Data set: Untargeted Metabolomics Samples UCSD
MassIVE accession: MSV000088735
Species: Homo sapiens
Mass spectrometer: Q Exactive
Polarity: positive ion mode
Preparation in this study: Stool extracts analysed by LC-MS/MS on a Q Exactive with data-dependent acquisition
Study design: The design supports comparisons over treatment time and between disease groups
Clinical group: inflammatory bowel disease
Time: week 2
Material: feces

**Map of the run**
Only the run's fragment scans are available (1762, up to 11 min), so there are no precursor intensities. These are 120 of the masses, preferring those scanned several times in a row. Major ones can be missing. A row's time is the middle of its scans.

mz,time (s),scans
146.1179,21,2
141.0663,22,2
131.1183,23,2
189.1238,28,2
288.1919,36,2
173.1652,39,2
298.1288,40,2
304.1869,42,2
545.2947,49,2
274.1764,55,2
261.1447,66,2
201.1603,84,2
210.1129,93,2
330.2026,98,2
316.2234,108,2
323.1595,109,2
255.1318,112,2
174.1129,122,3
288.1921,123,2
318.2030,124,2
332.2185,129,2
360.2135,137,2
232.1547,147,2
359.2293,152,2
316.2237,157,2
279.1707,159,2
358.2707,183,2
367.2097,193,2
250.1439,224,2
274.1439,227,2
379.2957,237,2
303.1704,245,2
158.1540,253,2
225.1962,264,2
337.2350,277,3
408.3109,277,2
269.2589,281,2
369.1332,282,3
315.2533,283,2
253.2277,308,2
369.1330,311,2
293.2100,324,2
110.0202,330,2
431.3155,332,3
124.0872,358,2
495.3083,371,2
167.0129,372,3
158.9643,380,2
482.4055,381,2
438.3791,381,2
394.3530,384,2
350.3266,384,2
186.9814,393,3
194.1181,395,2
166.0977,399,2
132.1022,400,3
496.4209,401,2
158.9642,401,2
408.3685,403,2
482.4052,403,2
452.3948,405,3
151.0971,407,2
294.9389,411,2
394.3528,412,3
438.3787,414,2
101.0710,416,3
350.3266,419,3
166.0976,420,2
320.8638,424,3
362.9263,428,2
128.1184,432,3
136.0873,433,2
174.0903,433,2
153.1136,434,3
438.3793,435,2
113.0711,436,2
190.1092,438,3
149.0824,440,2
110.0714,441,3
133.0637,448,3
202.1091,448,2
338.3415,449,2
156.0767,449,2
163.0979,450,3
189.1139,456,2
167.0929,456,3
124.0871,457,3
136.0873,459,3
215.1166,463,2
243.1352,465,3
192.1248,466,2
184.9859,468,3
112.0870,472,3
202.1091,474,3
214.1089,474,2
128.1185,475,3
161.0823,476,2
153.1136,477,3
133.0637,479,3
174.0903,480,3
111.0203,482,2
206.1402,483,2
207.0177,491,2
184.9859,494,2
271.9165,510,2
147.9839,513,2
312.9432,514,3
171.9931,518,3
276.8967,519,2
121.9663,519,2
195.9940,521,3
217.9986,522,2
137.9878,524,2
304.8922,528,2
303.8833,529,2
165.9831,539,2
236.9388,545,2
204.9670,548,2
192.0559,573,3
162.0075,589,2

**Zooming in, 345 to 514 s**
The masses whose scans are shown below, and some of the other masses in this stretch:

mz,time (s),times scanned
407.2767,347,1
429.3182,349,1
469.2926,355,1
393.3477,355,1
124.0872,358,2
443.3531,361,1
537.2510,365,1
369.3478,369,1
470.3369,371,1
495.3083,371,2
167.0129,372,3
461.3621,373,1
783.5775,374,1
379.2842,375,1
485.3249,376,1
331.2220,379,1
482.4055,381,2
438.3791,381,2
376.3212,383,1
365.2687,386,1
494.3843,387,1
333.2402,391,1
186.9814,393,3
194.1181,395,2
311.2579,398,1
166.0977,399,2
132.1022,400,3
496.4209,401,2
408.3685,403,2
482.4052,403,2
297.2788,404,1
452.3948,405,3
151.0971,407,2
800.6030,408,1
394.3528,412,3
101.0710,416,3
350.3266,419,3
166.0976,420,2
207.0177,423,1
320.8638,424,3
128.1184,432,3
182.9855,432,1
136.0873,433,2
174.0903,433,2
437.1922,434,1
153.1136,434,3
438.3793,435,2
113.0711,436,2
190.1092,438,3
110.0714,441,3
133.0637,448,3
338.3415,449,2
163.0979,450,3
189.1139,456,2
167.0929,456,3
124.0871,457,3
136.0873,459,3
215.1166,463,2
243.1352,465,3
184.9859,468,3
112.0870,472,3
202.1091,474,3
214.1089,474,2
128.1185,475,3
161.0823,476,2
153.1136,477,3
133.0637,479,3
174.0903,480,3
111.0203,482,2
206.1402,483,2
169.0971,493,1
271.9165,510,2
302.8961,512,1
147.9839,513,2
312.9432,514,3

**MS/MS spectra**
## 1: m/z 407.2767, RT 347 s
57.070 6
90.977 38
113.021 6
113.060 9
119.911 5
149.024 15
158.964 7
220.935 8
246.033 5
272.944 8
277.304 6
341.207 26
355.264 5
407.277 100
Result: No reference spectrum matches. No formula scored well. Low-mass fragments fit 113.060 C6H9O2+, 57.070 C4H9+.

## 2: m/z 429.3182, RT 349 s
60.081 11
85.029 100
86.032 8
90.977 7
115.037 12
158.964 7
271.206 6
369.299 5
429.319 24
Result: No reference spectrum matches. No formula scored well. Low-mass fragments fit 85.029 C4H5O2+, 60.081 C3H10N+. Commonly read as 85.029 (the acylcarnitine marker), though other structures fit.

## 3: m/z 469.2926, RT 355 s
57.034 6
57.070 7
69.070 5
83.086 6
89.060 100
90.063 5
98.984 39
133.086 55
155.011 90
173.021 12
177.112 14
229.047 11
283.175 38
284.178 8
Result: A weak lead: LPG O-16:1, C22H45O8P, [M+H]+.
Peaks: 57.034 C3H5O+ | 57.070 C4H9+ | 69.070 C5H9+ | 83.086 C6H11+ | 89.060 C4H9O2+ | 98.984 H4O4P+ | 133.086 C6H13O3+ | 155.011 C3H8O5P+ | 173.021 C3H10O6P+ | 177.112 C8H17O4+ | 229.047 C6H14O7P+

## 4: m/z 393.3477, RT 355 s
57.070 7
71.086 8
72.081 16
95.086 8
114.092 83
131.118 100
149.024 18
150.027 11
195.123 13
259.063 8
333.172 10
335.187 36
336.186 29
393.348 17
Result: Likely formula C24H44N2O2 ([M+H]+, ion C24H45N2O2+).
Peaks: 57.070 C4H9+ | 71.086 C5H11+ | 72.081 C4H10N+ | 95.086 C7H11+ | 114.092 C6H12NO+ | 131.118 C6H15N2O+ | 393.348 precursor

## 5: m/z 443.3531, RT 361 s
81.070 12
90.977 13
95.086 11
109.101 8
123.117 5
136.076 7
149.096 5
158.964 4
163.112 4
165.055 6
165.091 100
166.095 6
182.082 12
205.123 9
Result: Likely formula C29H46O3 ([M+H]+, ion C29H47O3+).
Peaks: 81.070 C6H9+ | 95.086 C7H11+ | 109.101 C8H13+ | 123.117 C9H15+ | 149.096 C10H13O+ | 163.112 C11H15O+ | 165.055 C9H9O3+ | 165.091 C10H13O2+ | 205.123 C13H17O2+
Structure candidates for C29H46O3 [M+H]+, most likely first: CC(C)=CCCC(C)=CCCC(C)=CCCC(C)(O)CCc1c(C)c(O)c(C)c(C)c1O, p=0.17 | CC(C)=CCCC(C)=CCCC(C)=CCCC(C)(O)CCc1c(C)c(C)c(O)c(O)c1C, p=0.05 | none of these, p=0.78

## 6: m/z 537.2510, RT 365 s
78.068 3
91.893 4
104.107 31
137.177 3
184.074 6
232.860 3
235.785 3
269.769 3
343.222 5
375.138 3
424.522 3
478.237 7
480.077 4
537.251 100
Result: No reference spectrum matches. No formula scored well. Low-mass fragments fit 104.107 C5H14NO+. Commonly read as 104.107 (choline), though other structures fit.

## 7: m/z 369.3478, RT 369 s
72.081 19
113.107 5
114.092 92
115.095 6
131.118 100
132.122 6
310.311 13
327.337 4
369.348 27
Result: [M+H]+ of C22H44N2O2; a weak lead is CCCCCCCCCCCCCCCC(=O)NCCCCNC(C)=O or something close to it. This structure is predicted, not taken from a compound database. Class: Carboximidic acids and derivatives.
Peaks: 72.081 C4H10N+ | 113.107 C6H13N2+ | 114.092 C6H12NO+ | 131.118 C6H15N2O+ | 310.311 C20H40NO+ | 327.337 C20H43N2O+ | 369.348 precursor

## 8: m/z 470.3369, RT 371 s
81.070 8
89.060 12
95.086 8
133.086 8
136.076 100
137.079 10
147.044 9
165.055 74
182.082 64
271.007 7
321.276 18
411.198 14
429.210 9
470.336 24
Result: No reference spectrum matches. No formula scored well. Low-mass fragments fit 136.076 C8H10NO+, 133.086 C6H13O3+, 95.086 C7H11+, 89.060 C4H9O2+, 81.070 C6H9+. Commonly read as 136.076 (tyrosine immonium), though other structures fit.

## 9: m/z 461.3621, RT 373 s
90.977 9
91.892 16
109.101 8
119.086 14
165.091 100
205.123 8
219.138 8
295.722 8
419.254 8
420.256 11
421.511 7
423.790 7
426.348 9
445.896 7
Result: [M+H]+ of C29H48O4; a weak lead is 13'-carboxy-alpha-tocopherol, Cc1c(C)c2c(c(C)c1O)CCC(C)(CCCC(C)CCCC(C)CCCC(C)C(=O)O)O2 or something close to it. Class: Prenol lipids.
Peaks: 109.101 C8H13+ | 119.086 C9H11+ | 165.091 C10H13O2+ | 205.123 C13H17O2+ | 219.138 C14H19O2+

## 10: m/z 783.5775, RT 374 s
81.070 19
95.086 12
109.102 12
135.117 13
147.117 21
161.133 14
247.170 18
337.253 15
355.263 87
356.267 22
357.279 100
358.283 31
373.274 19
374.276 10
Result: Ion formula probably C48H79O8+. This ion alone may not settle the call.
Peaks: 81.070 C6H9+ | 95.086 C7H11+ | 109.102 C8H13+ | 135.117 C10H15+ | 147.117 C11H15+ | 161.133 C12H17+ | 247.170 C16H23O2+ | 337.253 C24H33O+ | 355.263 C24H35O2+ | 357.279 C24H37O2+ | 373.274 C24H37O3+

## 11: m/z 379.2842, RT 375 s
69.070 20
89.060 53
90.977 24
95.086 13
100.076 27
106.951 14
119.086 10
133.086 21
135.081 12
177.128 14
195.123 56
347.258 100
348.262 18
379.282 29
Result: Ion formula probably C23H39O4+.
Peaks: 69.070 C5H9+ | 95.086 C7H11+ | 119.086 C9H11+ | 135.081 C9H11O+ | 177.128 C12H17O+ | 347.258 C22H35O3+ | 379.282 precursor

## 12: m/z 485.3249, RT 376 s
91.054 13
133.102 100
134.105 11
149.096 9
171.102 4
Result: Likely formula C28H46O5 ([M+Na]+, ion C28H46NaO5+).
Peaks: 91.054 C7H7+ | 133.102 C10H13+ | 149.096 C10H13O+ | 171.102 C9H15O3+

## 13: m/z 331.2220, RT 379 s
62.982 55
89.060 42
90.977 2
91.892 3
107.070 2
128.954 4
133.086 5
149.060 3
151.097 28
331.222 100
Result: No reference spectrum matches. No formula scored well. Low-mass fragments fit 151.097 C6H15O4+, 133.086 C6H13O3+, 89.060 C4H9O2+. Commonly read as 89.060 (polyethylene glycol unit), though other structures fit.

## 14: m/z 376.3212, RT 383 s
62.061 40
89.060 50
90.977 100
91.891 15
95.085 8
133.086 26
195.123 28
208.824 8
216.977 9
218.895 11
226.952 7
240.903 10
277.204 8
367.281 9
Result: Ion formula probably C24H42NO2+. Some main peaks are unassigned, so the spectrum may be mixed.

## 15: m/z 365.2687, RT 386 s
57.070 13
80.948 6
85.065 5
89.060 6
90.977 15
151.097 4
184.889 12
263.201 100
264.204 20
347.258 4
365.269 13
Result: Likely formula C22H36O4 ([M+H]+, ion C22H37O4+).
Peaks: 57.070 C4H9+ | 85.065 C5H9O+ | 151.097 C6H15O4+ | 263.201 C17H27O2+ | 347.258 C22H35O3+ | 365.269 precursor

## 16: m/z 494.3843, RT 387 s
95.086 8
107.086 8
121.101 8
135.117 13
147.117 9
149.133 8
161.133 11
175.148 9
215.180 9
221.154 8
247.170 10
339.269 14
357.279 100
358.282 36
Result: Likely formula C29H48O5 ([M+NH4]+, ion C29H52NO5+). Some main peaks are unassigned, so the spectrum may be mixed.

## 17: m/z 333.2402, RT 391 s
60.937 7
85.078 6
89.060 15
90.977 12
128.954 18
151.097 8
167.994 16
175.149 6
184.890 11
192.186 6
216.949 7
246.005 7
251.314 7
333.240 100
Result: Composition C19H34NaO3+; not identified further. This ion alone may not settle the call.

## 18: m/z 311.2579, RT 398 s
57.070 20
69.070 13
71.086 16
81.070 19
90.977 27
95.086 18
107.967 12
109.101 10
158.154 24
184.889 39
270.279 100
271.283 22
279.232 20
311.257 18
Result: Ion formula probably C19H35O3+. Some main peaks are unassigned, so the spectrum may be mixed.

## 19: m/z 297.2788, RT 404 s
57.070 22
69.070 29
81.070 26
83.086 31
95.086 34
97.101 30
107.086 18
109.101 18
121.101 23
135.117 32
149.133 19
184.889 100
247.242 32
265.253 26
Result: Composition C19H37O2+; not identified further.
Peaks: 57.070 C4H9+ | 69.070 C5H9+ | 81.070 C6H9+ | 83.086 C6H11+ | 95.086 C7H11+ | 97.101 C7H13+ | 107.086 C8H11+ | 109.101 C8H13+ | 121.101 C9H13+ | 135.117 C10H15+ | 149.133 C11H17+ | 247.242 C18H31+ | 265.253 C18H33O+

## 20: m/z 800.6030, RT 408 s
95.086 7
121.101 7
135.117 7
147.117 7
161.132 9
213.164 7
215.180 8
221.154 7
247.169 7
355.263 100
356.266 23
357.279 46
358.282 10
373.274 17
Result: Ion formula probably C48H82NO8+.
Peaks: 95.086 C7H11+ | 121.101 C9H13+ | 135.117 C10H15+ | 147.117 C11H15+ | 161.132 C12H17+ | 213.164 C16H21+ | 215.180 C16H23+ | 221.154 C14H21O2+ | 247.169 C16H23O2+ | 355.263 C24H35O2+ | 357.279 C24H37O2+ | 373.274 C24H37O3+
Structure candidates for C48H78O8 [M+NH4]+, most likely first: CC(CCC(=O)O)C1CCC2C3C(O)CC4CC(OC(=O)CCC(C)C5CCC6C7C(O)CC8CC(O)CCC8(C)C7CC(O)C56C)CCC4(C)C3CCC12C, p=0.24 | CC(CCC(=O)OC1CCC2(C)C(C1)CC(O)C1C2CC(O)C2(C)C(C(C)CCC(=O)O)CCC12)C1CCC2C3CCC4CC(O)CCC4(C)C3CC(O)C12C, p=0.16 | CC(CCC(=O)OC1CCC2(C)C(C1)CC(O)C1C2CC(O)C2(C)C(C(C)CCC(=O)O)CCC12)C1CCC2C3C(O)CC4CC(O)CCC4(C)C3CCC12C, p=0.15 | none of these, p=0.45

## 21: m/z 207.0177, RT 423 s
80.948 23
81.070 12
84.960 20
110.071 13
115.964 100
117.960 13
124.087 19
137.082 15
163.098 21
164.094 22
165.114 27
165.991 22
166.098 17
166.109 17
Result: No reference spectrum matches. No formula scored well.

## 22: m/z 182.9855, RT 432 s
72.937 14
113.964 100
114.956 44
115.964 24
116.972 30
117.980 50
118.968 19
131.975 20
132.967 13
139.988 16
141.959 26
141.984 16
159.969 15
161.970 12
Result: Reads as inorganic or metal-containing ion.

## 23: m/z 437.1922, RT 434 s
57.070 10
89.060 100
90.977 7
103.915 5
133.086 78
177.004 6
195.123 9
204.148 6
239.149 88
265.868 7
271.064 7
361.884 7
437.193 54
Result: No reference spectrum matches. Formula candidates: C21H29N2O8+, score 0.70. The first would be C21H28N2O8 as [M+H]+. Under C21H29N2O8+: fragment formulas: 239.149 C10H23O6+, 195.123 C8H19O5+, 177.004 C5H5O7+, 133.086 C6H13O3+, 89.060 C4H9O2+, 57.070 C4H9+.

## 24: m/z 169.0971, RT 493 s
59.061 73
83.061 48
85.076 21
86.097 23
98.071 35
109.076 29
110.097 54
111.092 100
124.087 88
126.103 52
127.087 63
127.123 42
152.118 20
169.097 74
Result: Likely formula C8H12N2O2 ([M+H]+, ion C8H13N2O2+).
Peaks: 59.061 C2H7N2+ | 83.061 C4H7N2+ | 85.076 C4H9N2+ | 86.097 C5H12N+ | 109.076 C6H9N2+ | 110.097 C7H12N+ | 111.092 C6H11N2+ | 127.087 C6H11N2O+ | 169.097 precursor

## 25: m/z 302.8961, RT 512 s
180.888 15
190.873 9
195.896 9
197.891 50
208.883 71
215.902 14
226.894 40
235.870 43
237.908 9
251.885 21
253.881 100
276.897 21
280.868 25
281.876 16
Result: Reads as inorganic or metal-containing ion.

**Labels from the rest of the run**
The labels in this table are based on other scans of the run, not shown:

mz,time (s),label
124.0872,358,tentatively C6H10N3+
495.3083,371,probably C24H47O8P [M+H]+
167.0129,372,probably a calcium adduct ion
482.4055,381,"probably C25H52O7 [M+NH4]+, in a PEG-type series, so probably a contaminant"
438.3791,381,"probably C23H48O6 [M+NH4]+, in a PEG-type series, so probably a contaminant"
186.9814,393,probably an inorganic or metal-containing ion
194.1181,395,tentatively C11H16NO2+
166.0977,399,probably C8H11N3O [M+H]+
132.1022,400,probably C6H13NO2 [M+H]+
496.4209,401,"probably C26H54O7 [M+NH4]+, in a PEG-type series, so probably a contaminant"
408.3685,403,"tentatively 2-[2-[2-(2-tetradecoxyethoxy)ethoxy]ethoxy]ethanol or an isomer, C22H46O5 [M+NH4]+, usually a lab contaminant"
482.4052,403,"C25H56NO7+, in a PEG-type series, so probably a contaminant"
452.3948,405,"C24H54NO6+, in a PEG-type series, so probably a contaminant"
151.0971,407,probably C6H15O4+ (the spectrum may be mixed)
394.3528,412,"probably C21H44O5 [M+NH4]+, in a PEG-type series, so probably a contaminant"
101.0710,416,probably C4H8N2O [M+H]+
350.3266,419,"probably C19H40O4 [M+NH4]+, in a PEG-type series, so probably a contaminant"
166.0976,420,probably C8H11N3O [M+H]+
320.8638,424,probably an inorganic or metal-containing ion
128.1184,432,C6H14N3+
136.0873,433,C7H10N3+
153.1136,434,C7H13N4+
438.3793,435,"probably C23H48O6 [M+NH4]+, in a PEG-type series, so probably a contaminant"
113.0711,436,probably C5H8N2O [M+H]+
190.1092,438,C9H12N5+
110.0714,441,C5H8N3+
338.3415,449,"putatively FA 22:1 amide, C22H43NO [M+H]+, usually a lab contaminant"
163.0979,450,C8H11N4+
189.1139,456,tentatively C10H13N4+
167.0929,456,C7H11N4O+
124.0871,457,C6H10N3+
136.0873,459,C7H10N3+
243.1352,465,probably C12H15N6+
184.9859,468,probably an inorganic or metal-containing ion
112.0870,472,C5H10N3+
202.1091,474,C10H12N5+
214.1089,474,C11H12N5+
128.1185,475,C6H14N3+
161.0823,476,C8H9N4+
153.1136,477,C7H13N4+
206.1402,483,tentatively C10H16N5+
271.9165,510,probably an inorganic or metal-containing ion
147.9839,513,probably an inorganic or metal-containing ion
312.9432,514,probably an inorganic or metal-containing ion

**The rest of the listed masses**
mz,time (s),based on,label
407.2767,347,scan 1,no label
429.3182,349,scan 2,no label
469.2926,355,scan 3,"tentatively LPG O-16:1, C22H45O8P [M+H]+"
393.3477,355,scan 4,probably C24H44N2O2 [M+H]+
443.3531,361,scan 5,probably C29H46O3 [M+H]+
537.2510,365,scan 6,no label
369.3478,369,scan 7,"tentatively CCCCCCCCCCCCCCCC(=O)NCCCCNC(C)=O or an isomer, C22H44N2O2 [M+H]+"
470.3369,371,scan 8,no label
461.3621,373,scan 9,"tentatively 13'-carboxy-alpha-tocopherol or an isomer, C29H48O4 [M+H]+"
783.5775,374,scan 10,tentatively C48H79O8+
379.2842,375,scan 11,tentatively C23H39O4+
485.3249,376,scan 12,probably C28H46O5 [M+Na]+
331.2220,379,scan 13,no label
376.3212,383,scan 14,tentatively C24H42NO2+ (the spectrum may be mixed)
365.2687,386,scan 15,probably C22H36O4 [M+H]+
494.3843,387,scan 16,probably C29H48O5 [M+NH4]+ (the spectrum may be mixed)
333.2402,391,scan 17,probably C19H34NaO3+
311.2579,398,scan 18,tentatively C19H35O3+ (the spectrum may be mixed)
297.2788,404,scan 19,C19H37O2+
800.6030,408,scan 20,tentatively C48H82NO8+
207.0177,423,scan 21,no label
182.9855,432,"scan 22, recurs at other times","probably an inorganic or metal-containing ion (perhaps background, or a peak's tail)"
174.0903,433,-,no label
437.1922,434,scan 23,no label
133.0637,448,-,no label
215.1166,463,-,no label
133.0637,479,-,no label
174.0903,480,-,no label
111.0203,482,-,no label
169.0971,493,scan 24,probably C8H12N2O2 [M+H]+
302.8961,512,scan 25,probably an inorganic or metal-containing ion